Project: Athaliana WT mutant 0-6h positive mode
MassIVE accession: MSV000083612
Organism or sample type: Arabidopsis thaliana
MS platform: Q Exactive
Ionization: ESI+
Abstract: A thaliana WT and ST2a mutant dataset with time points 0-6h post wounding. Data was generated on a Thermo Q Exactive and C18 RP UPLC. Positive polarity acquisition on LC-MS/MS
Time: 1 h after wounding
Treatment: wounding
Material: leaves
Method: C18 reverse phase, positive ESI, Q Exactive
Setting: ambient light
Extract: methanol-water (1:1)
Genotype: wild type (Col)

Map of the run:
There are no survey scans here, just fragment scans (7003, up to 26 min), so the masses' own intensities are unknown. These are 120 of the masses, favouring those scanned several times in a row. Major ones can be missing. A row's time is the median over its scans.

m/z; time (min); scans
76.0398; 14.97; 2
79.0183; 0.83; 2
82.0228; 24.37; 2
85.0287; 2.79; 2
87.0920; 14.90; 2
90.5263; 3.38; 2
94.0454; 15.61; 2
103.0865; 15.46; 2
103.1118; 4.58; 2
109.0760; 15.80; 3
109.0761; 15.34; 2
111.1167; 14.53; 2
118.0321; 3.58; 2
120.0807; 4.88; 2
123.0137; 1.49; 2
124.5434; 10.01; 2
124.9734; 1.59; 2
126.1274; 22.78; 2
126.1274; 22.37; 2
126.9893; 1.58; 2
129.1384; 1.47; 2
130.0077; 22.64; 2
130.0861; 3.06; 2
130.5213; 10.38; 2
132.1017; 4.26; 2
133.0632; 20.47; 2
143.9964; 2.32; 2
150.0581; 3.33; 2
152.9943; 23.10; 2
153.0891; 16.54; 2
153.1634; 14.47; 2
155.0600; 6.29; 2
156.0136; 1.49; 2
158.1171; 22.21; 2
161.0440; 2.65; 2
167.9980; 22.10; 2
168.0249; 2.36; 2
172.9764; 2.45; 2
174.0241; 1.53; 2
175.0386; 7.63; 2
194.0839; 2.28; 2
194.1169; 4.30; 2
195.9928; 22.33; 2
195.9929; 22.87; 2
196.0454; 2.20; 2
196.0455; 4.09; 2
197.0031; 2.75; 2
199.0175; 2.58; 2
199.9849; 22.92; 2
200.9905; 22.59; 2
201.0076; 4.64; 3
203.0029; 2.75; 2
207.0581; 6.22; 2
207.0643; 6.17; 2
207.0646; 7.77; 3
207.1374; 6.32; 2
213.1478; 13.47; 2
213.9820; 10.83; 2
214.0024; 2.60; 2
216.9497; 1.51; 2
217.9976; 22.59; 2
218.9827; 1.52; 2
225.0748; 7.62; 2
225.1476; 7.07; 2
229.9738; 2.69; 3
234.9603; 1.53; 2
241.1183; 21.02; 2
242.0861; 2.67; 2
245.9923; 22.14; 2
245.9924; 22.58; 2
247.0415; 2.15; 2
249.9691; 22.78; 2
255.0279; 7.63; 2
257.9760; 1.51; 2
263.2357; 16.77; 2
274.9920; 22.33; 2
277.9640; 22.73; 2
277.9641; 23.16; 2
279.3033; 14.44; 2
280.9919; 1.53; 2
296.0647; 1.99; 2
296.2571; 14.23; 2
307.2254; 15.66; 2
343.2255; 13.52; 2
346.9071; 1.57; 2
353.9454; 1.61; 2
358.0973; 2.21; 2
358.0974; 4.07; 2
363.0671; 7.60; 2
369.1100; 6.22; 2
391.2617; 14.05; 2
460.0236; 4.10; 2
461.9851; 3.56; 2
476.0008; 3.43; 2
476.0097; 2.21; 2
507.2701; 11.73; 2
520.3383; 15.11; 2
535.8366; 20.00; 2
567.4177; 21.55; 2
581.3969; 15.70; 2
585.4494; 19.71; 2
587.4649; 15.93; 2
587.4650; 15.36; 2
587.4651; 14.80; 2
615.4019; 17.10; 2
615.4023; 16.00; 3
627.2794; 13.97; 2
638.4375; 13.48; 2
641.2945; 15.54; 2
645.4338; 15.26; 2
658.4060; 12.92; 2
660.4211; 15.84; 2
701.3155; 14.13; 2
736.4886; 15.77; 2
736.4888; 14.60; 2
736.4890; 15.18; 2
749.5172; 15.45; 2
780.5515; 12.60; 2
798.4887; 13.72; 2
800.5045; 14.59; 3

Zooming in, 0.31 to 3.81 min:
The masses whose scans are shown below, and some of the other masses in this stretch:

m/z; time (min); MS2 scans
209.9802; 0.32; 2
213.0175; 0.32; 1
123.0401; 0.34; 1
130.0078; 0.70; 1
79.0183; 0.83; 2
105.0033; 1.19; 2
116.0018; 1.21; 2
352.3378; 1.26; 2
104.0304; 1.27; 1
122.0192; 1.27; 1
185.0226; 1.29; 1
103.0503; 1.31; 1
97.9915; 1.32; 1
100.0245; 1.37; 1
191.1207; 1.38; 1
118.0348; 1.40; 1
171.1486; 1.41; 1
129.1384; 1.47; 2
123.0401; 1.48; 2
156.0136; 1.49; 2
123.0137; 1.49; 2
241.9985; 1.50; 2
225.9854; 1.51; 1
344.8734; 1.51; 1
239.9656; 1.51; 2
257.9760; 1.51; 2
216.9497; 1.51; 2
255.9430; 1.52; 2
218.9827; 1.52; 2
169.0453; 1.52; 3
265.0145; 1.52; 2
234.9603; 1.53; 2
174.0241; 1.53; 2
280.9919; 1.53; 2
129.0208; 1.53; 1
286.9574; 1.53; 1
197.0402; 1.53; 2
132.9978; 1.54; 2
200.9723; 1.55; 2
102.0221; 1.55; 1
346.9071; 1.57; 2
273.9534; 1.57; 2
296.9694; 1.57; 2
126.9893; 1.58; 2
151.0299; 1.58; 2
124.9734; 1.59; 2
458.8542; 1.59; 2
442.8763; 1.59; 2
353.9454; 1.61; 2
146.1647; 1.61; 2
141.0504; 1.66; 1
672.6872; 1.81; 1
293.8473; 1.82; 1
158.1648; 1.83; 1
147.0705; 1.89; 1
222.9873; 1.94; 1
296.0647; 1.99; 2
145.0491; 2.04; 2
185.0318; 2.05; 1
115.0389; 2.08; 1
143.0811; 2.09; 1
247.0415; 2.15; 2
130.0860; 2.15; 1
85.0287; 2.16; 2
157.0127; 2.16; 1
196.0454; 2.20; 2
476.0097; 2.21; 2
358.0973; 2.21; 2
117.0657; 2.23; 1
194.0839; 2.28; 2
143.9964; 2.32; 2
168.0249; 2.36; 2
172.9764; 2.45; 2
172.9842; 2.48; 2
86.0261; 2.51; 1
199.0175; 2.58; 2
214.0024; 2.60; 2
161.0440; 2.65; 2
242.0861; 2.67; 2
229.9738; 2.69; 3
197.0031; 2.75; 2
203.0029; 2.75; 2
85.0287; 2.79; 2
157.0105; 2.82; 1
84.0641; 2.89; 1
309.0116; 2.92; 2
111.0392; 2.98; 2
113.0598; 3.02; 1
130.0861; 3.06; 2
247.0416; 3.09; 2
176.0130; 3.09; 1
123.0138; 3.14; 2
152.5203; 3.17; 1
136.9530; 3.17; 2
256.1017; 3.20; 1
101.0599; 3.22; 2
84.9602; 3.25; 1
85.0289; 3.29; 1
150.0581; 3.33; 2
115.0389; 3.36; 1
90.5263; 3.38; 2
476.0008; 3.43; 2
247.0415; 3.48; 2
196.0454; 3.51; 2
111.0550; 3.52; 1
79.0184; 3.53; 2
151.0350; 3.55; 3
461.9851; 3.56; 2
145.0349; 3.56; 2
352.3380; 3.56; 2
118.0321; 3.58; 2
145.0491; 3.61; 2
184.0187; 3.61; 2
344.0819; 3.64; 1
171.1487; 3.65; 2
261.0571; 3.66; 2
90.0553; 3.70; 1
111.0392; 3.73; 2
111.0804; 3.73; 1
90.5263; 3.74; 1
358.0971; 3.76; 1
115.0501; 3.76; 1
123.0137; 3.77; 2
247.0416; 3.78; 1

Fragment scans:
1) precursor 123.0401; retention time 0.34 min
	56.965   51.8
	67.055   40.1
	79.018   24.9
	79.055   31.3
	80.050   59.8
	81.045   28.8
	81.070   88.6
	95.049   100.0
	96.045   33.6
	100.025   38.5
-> No confident formula. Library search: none.

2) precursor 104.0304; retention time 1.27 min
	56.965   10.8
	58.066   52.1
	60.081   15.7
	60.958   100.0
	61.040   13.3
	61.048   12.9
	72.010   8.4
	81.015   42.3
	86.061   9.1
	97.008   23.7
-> No confident formula. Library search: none.

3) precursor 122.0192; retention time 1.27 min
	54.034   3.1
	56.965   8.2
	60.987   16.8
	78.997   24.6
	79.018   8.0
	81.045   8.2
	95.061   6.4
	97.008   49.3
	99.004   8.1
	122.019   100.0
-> No confident formula. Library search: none.

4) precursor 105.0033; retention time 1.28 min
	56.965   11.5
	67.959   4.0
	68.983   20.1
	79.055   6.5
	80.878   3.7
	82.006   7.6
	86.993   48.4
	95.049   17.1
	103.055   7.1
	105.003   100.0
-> Probably not a sample metabolite as such: magnesium adduct ion, MgCH5O4+. A better scan would help confirm this. Estimated probability 0.90.

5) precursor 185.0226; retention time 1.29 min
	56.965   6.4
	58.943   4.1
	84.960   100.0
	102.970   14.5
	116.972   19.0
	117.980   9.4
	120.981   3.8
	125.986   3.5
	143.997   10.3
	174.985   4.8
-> Likely inorganic or metal-containing ion. Estimated probability 0.80.

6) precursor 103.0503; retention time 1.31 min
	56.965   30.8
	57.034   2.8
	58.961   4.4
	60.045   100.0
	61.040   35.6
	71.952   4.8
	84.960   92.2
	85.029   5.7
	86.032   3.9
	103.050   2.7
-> Neutral losses: C2H2O to 61.040, HNCO to 60.045. Small ions: 60.045 C2H6NO+. No confident formula. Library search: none.

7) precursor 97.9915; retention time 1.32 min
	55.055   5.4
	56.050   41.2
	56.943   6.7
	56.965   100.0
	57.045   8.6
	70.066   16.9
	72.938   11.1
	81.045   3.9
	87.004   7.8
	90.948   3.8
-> No confident formula. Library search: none.

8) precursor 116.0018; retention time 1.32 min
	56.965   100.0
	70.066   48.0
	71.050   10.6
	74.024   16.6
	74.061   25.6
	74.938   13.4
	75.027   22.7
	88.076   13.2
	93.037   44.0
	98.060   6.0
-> No confident formula. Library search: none.

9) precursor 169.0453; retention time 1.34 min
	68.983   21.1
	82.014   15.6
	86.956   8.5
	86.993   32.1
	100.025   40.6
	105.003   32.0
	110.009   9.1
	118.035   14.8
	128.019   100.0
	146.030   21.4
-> Probably not a sample metabolite as such: magnesium adduct ion, MgC5H9N2O3+. Estimated probability 0.85.

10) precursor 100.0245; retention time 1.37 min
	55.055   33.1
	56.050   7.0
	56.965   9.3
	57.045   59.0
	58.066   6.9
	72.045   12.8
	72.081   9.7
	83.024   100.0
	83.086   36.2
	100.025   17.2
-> No confident formula. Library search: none.

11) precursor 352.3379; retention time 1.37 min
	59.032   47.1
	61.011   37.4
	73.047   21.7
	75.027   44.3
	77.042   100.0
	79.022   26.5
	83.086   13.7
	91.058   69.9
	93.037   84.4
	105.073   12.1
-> Small ions: 83.086 C6H11+. No confident formula. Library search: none.

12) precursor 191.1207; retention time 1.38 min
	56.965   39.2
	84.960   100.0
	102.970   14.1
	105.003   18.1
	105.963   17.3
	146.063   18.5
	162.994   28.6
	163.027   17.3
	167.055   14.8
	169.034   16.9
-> Neutral losses: C2H7N to 146.063. No confident formula. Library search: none.

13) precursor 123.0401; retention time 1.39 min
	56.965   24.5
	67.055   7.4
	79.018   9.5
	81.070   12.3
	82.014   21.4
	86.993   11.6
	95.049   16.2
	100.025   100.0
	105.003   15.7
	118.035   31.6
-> Probably not a sample metabolite as such: magnesium adduct ion, MgC4H7N2O+. Estimated probability 0.92.

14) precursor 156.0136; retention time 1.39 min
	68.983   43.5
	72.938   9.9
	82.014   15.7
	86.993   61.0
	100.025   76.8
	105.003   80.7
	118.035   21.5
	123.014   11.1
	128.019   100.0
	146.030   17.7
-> Probably not a sample metabolite as such: magnesium adduct ion, MgC4H6NO4+. Estimated probability 0.95.

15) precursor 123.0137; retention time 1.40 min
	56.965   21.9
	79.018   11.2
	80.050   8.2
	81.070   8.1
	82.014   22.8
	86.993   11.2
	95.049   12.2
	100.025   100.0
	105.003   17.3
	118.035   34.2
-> Probably not a sample metabolite as such: magnesium adduct ion, MgC2H6NO2Na+. A better scan would help confirm this. Estimated probability 0.77.

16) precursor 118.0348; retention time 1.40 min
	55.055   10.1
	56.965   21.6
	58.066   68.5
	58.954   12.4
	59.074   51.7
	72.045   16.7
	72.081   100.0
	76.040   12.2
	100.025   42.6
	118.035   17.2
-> Neutral losses: H2O to 100.025. No confident formula. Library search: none.

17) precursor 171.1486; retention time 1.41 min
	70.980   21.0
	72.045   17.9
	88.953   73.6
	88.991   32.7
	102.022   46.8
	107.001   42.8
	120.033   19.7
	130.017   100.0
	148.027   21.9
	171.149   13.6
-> Best ion formula, uncertain: C9H19N2O+. A better scan would help confirm this. Much of the strong signal is not assigned to this ion.

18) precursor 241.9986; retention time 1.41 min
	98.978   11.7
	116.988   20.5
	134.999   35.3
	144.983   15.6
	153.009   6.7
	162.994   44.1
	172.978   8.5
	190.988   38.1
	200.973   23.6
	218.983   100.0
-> Likely inorganic or metal-containing ion. A better scan would help confirm this. Estimated probability 0.78.

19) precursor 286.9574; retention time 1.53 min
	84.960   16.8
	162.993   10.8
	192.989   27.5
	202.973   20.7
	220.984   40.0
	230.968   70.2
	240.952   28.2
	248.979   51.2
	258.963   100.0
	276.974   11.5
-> Likely inorganic or metal-containing ion. Estimated probability 0.80.

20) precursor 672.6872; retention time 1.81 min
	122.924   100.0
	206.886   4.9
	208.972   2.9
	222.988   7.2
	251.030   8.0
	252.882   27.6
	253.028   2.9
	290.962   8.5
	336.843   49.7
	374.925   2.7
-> Likely inorganic or metal-containing ion. Estimated probability 0.80.

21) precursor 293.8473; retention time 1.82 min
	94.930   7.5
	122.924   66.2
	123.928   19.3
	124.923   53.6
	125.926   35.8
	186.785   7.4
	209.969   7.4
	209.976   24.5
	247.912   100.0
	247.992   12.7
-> Likely inorganic or metal-containing ion. Estimated probability 0.80.

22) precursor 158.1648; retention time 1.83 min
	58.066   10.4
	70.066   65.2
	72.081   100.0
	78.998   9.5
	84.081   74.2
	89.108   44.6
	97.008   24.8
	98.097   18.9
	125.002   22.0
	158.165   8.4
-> C8H20N3+; most likely C8H19N3 as [M+H]+. No structure assigned. Estimated probability 0.92. Likely class: Organonitrogen compounds.
Peak formulas, by exact mass:
m/z 158.165 C8H20N3+ precursor
m/z 98.097 C6H12N+ (C2H8N2 lost)
m/z 89.108 C4H13N2+ (C4H7N lost)
m/z 84.081 C5H10N+ (C3H10N2 lost)
m/z 72.081 C4H10N+ (C4H10N2 lost)
m/z 70.066 C4H8N+ (C4H12N2 lost)
m/z 58.066 C3H8N+
Possible structures for C8H19N3 [M+H]+ (probability):
NCC=CCNCCCCN (in silico): 0.15
CNCCCNCC=CCN (in silico): 0.03
something else: 0.82

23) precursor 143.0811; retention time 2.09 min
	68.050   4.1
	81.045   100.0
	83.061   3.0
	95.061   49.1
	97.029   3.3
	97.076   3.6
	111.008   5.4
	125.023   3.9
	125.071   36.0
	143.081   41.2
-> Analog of Histidinol (NC(CO)Cc1cnc[nH]1); mass difference +0.9840, +O -HN. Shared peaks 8, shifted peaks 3. Likely C6H10N2O2, observed as [M+H]+. Reads as NH replaced by O (such as amide to acid). The link is tentative.
Peak formulas, by exact mass:
m/z 143.081 C6H11N2O2+ precursor
m/z 125.071 C6H9N2O+ (H2O lost)
m/z 97.076 C5H9N2+ (CH2O2 lost)
m/z 95.061 C5H7N2+ (CH4O2 lost)
m/z 83.061 C4H7N2+ (C2H4O2 lost)
m/z 81.045 C4H5N2+ (C2H6O2 lost)
m/z 68.050 C4H6N+ (C2H5NO2 lost)

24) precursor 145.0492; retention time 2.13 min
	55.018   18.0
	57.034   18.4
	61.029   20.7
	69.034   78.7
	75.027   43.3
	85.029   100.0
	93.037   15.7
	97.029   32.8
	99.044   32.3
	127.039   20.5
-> Composition C6H9O4+; not identified further. Estimated probability 1.00.
Peak formulas, by exact mass:
m/z 127.039 C6H7O3+ (H2O lost)
m/z 99.044 C5H7O2+ (CH2O2 lost)
m/z 97.029 C5H5O2+ (CH4O2 lost)
m/z 85.029 C4H5O2+ (C2H4O2 lost)
m/z 69.034 C4H5O+ (C2H4O3 lost)
m/z 61.029 C2H5O2+ (C4H4O2 lost)
m/z 57.034 C3H5O+ (C3H4O3 lost)
m/z 55.018 C3H3O+ (C3H6O3 lost)

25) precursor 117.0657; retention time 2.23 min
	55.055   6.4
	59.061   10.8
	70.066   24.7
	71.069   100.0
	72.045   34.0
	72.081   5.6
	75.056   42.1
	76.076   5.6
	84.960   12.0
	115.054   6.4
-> C4H9N2O2+; most likely C4H8N2O2 as [M+H]+. No structure assigned.

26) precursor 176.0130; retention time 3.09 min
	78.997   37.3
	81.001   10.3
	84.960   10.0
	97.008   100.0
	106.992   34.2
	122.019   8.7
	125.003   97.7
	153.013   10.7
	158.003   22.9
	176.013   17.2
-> Neutral losses: H2O to 158.003. No confident formula. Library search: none.

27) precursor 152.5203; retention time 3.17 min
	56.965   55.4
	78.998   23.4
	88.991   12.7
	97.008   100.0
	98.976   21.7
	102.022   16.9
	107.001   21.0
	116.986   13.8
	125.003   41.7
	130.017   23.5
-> No confident formula. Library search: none.

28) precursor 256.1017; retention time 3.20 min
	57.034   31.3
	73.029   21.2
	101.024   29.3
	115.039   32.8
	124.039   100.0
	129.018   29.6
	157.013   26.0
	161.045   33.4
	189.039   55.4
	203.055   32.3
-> Composition C8H18NO8+; not identified further. Estimated probability 1.00.
Peak formulas, by exact mass:
m/z 203.055 C8H11O6+ (2 H2O + NH3 lost)
m/z 189.039 C7H9O6+
m/z 161.045 C6H9O5+
m/z 157.013 C6H5O5+
m/z 129.018 C5H5O4+
m/z 115.039 C5H7O3+
m/z 101.024 C4H5O3+
m/z 73.029 C3H5O2+
m/z 57.034 C3H5O+

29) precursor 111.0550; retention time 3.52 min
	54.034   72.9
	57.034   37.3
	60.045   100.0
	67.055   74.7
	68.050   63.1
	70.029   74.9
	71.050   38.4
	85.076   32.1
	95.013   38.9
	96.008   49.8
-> Composition C5H7N2O+; not identified further.

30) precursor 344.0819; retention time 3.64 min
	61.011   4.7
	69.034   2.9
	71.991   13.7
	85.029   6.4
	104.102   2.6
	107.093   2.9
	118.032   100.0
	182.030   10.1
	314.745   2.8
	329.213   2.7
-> Tentatively desulfoglucoiberin, C[S+]([O-])CCCC(=NO)SC1OC(CO)C(O)C(O)C1O (C11H21NO7S2, [M+H]+). Estimated probability 0.66. Likely class: Organooxygen compounds.
Peak formulas, by exact mass:
m/z 118.032 C4H8NOS+
m/z 85.029 C4H5O2+
m/z 71.991 C2H2NS+
m/z 61.011 C2H5S+
Possible structures for C11H21NO7S2 [M+H]+ (probability):
desulfoglucoiberin, C[S+]([O-])CCCC(=NO)SC1OC(CO)C(O)C(O)C1O: 0.66
something else: 0.34

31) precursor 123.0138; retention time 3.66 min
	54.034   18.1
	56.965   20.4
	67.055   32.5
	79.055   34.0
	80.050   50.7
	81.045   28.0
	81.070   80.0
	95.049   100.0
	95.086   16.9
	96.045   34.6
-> No confident formula. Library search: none.

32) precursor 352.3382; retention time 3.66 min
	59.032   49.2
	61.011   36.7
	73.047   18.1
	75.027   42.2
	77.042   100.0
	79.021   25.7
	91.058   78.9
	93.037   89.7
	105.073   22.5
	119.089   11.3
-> No confident formula. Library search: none.

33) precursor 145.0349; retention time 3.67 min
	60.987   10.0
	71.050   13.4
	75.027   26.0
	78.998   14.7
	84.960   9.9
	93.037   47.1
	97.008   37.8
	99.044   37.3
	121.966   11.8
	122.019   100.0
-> No confident formula. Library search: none.

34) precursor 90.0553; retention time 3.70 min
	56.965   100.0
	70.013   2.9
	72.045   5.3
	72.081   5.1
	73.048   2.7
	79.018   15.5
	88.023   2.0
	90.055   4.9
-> Best ion formula, uncertain: C3H8NO2+. Much of the strong signal is not assigned to this ion.

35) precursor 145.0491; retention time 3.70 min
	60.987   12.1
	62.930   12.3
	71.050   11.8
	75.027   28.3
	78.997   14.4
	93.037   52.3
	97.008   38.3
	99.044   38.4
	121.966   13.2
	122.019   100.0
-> Composition C6H9O4+; not identified further. Much of the strong signal is not assigned to this ion.

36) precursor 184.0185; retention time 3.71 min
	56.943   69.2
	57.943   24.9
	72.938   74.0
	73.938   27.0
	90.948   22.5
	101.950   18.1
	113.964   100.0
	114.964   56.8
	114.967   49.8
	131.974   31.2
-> Composition C6H11KNOS+; not identified further. Another ion of the same compound would help confirm this. Much of the strong signal is not assigned to this ion.

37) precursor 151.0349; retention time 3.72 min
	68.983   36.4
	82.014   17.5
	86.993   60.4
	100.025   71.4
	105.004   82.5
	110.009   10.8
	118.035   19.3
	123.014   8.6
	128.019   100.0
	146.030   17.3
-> Probably not a sample metabolite as such: magnesium adduct ion, MgC5H7N2O2+. Estimated probability 0.59.

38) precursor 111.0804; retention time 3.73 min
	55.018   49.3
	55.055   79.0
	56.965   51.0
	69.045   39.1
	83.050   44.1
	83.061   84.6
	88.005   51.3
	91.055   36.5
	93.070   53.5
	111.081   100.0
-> Neutral losses: H2O to 93.070, C2H4 to 83.050, C4H8 to 55.018. Small ions: 93.070 C7H9+, 83.061 C4H7N2+, 83.050 C5H7O+, 69.045 C3H5N2+, 55.055 C4H7+, 55.018 C3H3O+. No confident formula. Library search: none.

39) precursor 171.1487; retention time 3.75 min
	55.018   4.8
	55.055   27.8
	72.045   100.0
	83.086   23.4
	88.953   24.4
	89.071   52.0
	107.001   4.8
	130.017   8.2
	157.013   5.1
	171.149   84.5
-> C9H19N2O+; most likely C9H18N2O as [M+H]+. No structure assigned. Estimated probability 0.86.
Peak formulas, by exact mass:
m/z 171.149 C9H19N2O+ precursor
m/z 89.071 C3H9N2O+ (C6H10 lost)
m/z 83.086 C6H11+ (C3H8N2O lost)
m/z 72.045 C3H6NO+ (C6H13N lost)
m/z 55.055 C4H7+
m/z 55.018 C3H3O+
Possible structures for C9H18N2O [M+H]+ (probability):
3-Cyclohexyl-1,1-dimethylurea, CN(C)C(=O)NC1CCCCC1: 0.37
something else: 0.63

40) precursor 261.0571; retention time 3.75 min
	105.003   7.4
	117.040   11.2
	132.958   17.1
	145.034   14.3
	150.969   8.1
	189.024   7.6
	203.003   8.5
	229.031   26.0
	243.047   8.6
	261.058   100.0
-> C8H14NaO8+; most likely C8H14O8 as [M+Na]+. No structure assigned.

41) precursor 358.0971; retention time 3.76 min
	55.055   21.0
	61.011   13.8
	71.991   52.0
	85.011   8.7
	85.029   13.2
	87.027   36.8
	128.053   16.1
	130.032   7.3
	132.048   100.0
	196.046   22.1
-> Tentatively CS(=O)CCCCC(=NO)SC1OC(CO)C(O)C(O)C1O or a related isomer (C12H23NO7S2, [M+H]+). Estimated probability 0.54. Likely class: Organooxygen compounds.
Peak formulas, by exact mass:
m/z 132.048 C5H10NOS+
m/z 130.032 C5H8NOS+
m/z 128.053 C6H10NS+
m/z 87.027 C4H7S+
m/z 85.029 C4H5O2+
m/z 85.011 C4H5S+
m/z 71.991 C2H2NS+
m/z 61.011 C2H5S+
m/z 55.055 C4H7+
Possible structures for C12H23NO7S2 [M+H]+ (probability):
CS(=O)CCCCC(=NO)SC1OC(CO)C(O)C(O)C1O: 0.40
something else: 0.60

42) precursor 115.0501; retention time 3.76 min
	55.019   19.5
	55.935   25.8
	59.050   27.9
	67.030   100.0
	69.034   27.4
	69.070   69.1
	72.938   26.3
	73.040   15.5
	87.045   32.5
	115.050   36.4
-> Best ion formula, uncertain: C4H7N2O2+.

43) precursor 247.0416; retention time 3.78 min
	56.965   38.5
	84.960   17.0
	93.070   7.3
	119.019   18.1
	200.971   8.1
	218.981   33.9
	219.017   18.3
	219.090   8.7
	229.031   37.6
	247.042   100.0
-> Composition C7H12NaO8+; not identified further. A better scan would help confirm this.

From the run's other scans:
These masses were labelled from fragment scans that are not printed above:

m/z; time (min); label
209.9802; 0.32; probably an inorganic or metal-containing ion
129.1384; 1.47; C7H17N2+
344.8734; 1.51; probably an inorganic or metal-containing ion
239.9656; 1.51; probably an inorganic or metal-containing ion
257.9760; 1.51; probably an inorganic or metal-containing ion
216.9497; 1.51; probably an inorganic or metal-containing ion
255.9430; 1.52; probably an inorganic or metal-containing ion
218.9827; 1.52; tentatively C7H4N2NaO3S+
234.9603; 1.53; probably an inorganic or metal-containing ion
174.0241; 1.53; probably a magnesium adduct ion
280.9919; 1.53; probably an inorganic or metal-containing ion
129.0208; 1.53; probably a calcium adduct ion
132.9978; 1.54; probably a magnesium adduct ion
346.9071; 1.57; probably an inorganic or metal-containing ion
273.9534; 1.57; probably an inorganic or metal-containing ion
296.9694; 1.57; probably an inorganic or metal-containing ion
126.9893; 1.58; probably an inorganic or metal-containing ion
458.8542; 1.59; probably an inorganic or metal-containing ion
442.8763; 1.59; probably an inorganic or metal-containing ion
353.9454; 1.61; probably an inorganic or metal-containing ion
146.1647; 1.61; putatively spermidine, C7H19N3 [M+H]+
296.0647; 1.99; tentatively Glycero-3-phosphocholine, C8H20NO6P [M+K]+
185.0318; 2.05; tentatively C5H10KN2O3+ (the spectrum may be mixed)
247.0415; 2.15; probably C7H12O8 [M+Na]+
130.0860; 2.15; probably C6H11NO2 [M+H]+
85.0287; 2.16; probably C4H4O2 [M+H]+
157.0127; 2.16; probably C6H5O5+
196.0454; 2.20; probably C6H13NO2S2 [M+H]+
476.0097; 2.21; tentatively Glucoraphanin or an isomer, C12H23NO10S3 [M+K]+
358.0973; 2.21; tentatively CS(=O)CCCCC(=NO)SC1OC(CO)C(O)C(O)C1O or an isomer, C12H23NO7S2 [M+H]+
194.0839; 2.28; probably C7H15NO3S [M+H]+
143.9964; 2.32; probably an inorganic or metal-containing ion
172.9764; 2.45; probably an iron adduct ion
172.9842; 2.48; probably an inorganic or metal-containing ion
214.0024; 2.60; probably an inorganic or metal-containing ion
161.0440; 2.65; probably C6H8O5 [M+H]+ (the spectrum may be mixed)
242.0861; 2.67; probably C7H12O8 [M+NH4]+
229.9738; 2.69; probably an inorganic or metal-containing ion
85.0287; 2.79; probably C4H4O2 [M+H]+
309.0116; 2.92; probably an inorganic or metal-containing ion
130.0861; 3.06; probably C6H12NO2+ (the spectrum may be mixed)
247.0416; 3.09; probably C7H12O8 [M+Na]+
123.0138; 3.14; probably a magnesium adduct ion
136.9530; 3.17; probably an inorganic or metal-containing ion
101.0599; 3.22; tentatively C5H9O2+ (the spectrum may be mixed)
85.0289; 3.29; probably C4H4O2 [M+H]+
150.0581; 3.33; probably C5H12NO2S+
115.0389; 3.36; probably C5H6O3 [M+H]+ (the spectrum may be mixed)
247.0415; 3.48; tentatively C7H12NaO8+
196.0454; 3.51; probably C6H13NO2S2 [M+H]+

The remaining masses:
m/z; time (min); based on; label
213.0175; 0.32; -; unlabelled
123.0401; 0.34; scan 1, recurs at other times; unlabelled (perhaps background, or a peak's tail)
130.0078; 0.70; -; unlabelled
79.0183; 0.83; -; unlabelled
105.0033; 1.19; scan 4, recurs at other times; probably a magnesium adduct ion (perhaps background, or a peak's tail)
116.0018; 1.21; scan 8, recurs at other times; unlabelled (perhaps background, or a peak's tail)
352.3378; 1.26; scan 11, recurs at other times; unlabelled (perhaps background, or a peak's tail)
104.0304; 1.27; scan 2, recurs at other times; unlabelled (perhaps background, or a peak's tail)
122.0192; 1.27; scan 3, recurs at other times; unlabelled (perhaps background, or a peak's tail)
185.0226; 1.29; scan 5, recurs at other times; probably an inorganic or metal-containing ion (perhaps background, or a peak's tail)
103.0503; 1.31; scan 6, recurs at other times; unlabelled (perhaps background, or a peak's tail)
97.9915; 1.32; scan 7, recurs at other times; unlabelled (perhaps background, or a peak's tail)
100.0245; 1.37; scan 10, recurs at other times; unlabelled (perhaps background, or a peak's tail)
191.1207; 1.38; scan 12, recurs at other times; unlabelled (perhaps background, or a peak's tail)
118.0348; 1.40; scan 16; unlabelled
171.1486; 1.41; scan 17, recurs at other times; tentatively C9H19N2O+ (the spectrum may be mixed) (perhaps background, or a peak's tail)
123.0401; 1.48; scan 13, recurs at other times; probably a magnesium adduct ion (perhaps background, or a peak's tail)
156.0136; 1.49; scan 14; probably a magnesium adduct ion
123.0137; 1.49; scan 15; probably a magnesium adduct ion
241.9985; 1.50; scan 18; probably an inorganic or metal-containing ion
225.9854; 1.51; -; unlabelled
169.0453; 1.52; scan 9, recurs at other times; probably a magnesium adduct ion (perhaps background, or a peak's tail)
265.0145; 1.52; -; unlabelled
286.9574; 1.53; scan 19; probably an inorganic or metal-containing ion
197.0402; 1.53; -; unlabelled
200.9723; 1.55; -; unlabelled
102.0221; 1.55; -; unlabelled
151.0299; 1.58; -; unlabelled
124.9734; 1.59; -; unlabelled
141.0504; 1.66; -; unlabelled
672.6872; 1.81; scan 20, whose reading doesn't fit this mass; unlabelled
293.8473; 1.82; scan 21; probably an inorganic or metal-containing ion
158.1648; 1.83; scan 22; probably C8H19N3 [M+H]+
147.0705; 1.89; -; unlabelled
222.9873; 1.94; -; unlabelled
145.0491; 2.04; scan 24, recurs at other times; C6H9O4+ (perhaps background, or a peak's tail)
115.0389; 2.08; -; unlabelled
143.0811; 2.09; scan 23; probably C6H10N2O2 [M+H]+
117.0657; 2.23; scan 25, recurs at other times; probably C4H8N2O2 [M+H]+ (perhaps background, or a peak's tail)
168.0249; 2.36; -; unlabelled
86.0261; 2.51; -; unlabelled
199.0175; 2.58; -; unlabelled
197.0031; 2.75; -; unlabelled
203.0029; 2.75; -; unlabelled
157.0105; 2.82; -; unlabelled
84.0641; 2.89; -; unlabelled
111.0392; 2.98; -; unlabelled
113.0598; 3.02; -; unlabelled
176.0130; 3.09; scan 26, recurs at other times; unlabelled (perhaps background, or a peak's tail)
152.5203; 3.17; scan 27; unlabelled
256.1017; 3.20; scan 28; C8H18NO8+
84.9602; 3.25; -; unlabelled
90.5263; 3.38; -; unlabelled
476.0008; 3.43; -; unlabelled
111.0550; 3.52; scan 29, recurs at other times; probably C5H7N2O+ (perhaps background, or a peak's tail)
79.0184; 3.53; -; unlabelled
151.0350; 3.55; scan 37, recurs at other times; probably a magnesium adduct ion (perhaps background, or a peak's tail)
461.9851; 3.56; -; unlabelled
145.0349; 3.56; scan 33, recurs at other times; unlabelled (perhaps background, or a peak's tail)
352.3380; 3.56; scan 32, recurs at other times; unlabelled (perhaps background, or a peak's tail)
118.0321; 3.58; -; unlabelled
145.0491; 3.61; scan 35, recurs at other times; probably C6H9O4+ (the spectrum may be mixed) (perhaps background, or a peak's tail)
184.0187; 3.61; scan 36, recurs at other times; probably C6H11KNOS+ (the spectrum may be mixed) (perhaps background, or a peak's tail)
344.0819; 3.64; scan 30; tentatively desulfoglucoiberin, C11H21NO7S2 [M+H]+
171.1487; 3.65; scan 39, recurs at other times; probably C9H18N2O [M+H]+ (perhaps background, or a peak's tail)
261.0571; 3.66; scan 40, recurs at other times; probably C8H14O8 [M+Na]+ (perhaps background, or a peak's tail)
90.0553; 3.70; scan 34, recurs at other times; tentatively C3H8NO2+ (the spectrum may be mixed) (perhaps background, or a peak's tail)
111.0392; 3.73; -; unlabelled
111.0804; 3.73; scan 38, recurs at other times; unlabelled (perhaps background, or a peak's tail)
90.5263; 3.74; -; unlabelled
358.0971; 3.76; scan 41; tentatively CS(=O)CCCCC(=NO)SC1OC(CO)C(O)C(O)C1O or an isomer, C12H23NO7S2 [M+H]+
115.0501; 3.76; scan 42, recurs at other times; tentatively C4H7N2O2+ (perhaps background, or a peak's tail)
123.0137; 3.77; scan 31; unlabelled
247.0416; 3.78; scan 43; probably C7H12NaO8+